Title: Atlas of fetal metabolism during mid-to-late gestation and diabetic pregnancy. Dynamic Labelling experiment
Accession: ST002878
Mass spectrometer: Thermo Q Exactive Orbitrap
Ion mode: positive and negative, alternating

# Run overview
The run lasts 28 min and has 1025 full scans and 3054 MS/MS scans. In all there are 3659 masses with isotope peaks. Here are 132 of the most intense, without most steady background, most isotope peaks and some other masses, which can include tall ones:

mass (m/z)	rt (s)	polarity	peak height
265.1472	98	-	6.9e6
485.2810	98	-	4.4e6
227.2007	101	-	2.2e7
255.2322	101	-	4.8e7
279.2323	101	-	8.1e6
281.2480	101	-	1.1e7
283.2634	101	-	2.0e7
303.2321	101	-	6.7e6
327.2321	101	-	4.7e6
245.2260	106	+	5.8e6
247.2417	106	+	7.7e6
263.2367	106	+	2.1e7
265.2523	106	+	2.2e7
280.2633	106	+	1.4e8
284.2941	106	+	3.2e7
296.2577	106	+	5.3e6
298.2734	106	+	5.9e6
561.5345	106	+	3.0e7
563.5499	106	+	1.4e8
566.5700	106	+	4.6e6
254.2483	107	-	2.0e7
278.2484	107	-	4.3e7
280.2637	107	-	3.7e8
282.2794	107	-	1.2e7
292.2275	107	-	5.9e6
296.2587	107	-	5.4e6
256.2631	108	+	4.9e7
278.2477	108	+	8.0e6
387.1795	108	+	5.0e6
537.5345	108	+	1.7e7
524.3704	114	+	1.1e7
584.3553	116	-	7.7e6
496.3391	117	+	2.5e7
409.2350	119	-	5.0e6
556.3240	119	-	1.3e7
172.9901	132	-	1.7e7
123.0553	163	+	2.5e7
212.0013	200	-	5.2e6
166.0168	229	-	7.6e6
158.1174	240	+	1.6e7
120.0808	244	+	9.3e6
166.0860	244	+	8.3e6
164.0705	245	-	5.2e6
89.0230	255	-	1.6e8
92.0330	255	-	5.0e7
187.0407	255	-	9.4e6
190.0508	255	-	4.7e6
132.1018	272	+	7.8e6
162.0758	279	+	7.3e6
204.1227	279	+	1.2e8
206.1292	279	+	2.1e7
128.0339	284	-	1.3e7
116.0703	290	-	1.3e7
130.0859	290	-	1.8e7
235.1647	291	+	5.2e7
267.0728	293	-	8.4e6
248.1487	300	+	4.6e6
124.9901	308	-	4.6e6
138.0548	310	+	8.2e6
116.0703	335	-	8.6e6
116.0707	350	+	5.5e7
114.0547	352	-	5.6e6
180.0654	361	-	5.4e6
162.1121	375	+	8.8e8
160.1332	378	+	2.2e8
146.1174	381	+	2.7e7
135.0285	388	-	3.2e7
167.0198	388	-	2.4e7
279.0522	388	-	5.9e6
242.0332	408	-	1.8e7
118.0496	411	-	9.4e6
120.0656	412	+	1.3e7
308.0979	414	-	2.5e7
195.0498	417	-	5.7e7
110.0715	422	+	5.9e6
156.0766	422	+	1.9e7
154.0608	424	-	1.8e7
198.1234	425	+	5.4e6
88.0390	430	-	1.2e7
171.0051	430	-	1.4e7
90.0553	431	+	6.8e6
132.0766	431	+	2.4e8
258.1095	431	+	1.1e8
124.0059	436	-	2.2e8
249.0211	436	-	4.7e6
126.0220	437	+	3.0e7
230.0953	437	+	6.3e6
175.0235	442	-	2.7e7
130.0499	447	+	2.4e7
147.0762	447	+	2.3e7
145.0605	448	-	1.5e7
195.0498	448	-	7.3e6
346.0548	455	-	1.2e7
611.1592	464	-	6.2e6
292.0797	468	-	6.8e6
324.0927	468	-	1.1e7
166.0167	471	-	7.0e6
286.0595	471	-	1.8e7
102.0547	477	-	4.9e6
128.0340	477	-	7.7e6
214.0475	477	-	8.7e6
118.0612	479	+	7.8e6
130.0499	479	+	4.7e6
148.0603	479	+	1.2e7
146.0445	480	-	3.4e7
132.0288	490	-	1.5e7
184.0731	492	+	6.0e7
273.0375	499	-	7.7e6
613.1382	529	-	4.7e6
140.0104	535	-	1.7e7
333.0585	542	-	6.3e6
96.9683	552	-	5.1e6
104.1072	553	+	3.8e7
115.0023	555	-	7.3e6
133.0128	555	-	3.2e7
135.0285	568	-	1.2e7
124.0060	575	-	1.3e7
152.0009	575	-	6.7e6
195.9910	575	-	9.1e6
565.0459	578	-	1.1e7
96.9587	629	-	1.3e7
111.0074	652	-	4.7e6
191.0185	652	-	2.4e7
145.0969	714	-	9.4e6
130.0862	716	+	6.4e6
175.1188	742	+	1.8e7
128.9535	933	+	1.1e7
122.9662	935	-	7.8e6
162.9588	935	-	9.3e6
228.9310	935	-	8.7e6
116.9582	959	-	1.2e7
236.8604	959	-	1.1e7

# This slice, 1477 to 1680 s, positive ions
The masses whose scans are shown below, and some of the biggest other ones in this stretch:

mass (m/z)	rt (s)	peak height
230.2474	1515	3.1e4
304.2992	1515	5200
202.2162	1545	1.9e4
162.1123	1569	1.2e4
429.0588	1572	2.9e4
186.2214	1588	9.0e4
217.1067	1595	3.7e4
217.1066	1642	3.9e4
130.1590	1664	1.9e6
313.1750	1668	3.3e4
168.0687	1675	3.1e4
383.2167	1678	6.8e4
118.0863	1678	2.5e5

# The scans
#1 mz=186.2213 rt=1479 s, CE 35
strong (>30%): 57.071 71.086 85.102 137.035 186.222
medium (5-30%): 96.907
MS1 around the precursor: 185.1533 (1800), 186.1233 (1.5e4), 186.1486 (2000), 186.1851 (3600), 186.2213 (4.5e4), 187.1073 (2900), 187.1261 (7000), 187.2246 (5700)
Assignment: The ion is C12H28N+. Likely class: Organonitrogen compounds.
Peak assignments:
  186.222 = C12H28N+ precursor
  85.102 = C6H13+
  71.086 = C5H11+
  57.071 = C4H9+

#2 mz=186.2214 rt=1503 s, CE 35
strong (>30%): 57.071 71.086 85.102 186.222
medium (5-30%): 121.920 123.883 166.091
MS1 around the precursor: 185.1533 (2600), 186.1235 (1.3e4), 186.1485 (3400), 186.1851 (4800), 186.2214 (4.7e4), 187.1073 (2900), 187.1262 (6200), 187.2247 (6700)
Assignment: The ion is C12H28N+. Likely class: Organonitrogen compounds.
Peak assignments:
  186.222 = C12H28N+ precursor
  85.102 = C6H13+
  71.086 = C5H11+
  57.071 = C4H9+

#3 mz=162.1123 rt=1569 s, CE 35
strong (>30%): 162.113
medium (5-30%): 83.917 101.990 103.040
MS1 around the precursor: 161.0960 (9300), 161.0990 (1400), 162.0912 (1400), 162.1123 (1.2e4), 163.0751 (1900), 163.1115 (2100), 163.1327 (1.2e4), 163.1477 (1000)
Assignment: The ion is C7H16NO3+.

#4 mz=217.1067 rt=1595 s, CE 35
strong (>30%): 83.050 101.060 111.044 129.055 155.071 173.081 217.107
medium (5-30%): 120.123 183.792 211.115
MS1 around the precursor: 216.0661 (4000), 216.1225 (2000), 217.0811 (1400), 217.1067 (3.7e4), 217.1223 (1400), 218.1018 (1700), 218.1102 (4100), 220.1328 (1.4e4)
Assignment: C10H17O5+; most likely C10H16O5 as [M+H]+. No structure assigned.
Peak assignments:
  217.107 = C10H17O5+ precursor
  173.081 = C8H13O4+ loss of C2H4O
  155.071 = C8H11O3+ loss of C2H6O2
  129.055 = C6H9O3+ loss of C4H8O2
  111.044 = C6H7O2+
  101.060 = C5H9O2+
  83.050 = C5H7O+

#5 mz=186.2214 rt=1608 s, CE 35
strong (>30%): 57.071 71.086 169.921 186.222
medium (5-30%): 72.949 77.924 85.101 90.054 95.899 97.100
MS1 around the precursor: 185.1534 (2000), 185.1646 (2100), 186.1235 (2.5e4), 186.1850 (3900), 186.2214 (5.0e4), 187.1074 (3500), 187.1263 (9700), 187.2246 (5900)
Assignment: The ion is C12H28N+. Likely class: Organonitrogen compounds. A better scan would help confirm this.
Peak assignments:
  186.222 = C12H28N+ precursor
  85.101 = C6H13+
  71.086 = C5H11+
  57.071 = C4H9+

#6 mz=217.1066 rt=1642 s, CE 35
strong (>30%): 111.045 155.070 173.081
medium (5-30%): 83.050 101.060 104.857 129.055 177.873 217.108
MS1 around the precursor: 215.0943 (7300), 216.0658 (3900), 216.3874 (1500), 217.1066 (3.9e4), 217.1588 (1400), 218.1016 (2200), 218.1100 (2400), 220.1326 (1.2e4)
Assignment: C10H17O5+; most likely C10H16O5 as [M+H]+. No structure assigned.
Peak assignments:
  217.108 = C10H17O5+ precursor
  173.081 = C8H13O4+ loss of C2H4O
  155.070 = C8H11O3+ loss of C2H6O2
  129.055 = C6H9O3+ loss of C4H8O2
  111.045 = C6H7O2+
  101.060 = C5H9O2+
  83.050 = C5H7O+

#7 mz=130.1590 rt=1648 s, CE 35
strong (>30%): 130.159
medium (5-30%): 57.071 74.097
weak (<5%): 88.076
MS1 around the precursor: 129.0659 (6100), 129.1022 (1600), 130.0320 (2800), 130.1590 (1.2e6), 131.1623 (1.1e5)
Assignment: The ion is C8H20N+. Likely class: Organonitrogen compounds.
Peak assignments:
  130.159 = C8H20N+ precursor
  74.097 = C4H12N+ loss of C4H8
  57.071 = C4H9+ loss of C4H11N

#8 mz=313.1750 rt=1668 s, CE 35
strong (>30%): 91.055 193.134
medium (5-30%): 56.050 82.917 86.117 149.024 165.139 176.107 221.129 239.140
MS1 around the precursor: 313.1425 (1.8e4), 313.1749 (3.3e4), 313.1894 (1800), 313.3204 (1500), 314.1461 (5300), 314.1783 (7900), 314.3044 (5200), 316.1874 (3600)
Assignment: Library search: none. Tentative formulas, best first: C15H25N2O5+, score 0.82. Top candidate: [M+H]+ of C15H24N2O5. Under C15H25N2O5+: assigned product ions: 239.140 C12H19N2O3+, 221.129 C12H17N2O2+, 193.134 C11H17N2O+, 176.107 C11H14NO+, 165.139 C10H17N2+, 149.024 C8H5O3+, 91.055 C7H7+, 56.050 C3H6N+.

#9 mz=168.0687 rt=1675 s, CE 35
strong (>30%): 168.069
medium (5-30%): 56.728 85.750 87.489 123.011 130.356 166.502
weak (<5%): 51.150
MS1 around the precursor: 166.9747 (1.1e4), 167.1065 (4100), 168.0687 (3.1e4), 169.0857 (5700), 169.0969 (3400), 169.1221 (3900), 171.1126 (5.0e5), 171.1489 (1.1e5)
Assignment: Tentative composition C5H14NO3S+. Possibly formed in the source.

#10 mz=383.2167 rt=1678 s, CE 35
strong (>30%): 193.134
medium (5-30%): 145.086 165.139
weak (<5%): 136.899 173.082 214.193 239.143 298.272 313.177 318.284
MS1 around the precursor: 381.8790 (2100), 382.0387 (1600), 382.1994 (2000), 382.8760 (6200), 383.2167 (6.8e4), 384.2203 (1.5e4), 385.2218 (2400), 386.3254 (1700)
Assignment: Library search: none. Tentative formulas, best first: C19H31N2O6+, score 0.66. Top candidate: [M+H]+ of C19H30N2O6. Under C19H31N2O6+: assigned product ions: 313.177 C15H25N2O5+, 193.134 C11H17N2O+, 165.139 C10H17N2+, 145.086 C7H13O3+.

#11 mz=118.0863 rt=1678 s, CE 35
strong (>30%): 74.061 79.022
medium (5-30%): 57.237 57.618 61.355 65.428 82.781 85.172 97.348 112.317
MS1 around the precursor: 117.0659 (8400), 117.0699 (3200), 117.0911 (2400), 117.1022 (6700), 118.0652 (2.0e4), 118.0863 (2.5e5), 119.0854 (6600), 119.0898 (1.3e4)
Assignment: The ion is C5H12NO2+. A better scan would help confirm this. Some main peaks are unassigned, so the spectrum may be mixed.

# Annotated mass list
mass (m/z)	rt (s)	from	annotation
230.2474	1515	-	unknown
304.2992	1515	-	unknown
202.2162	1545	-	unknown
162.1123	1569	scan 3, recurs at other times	probably C7H16NO3+ (perhaps background, or a peak's tail)
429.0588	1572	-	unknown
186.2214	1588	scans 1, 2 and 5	C12H28N+
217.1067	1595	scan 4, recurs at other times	probably C10H16O5 [M+H]+ (perhaps background, or a peak's tail)
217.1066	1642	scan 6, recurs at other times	probably C10H16O5 [M+H]+ (perhaps background, or a peak's tail)
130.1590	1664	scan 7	C8H20N+
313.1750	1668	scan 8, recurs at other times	unknown (perhaps background, or a peak's tail)
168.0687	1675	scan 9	tentatively C5H14NO3S+
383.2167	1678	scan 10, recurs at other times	unknown (perhaps background, or a peak's tail)
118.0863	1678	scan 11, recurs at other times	probably C5H12NO2+ (the spectrum may be mixed) (perhaps background, or a peak's tail)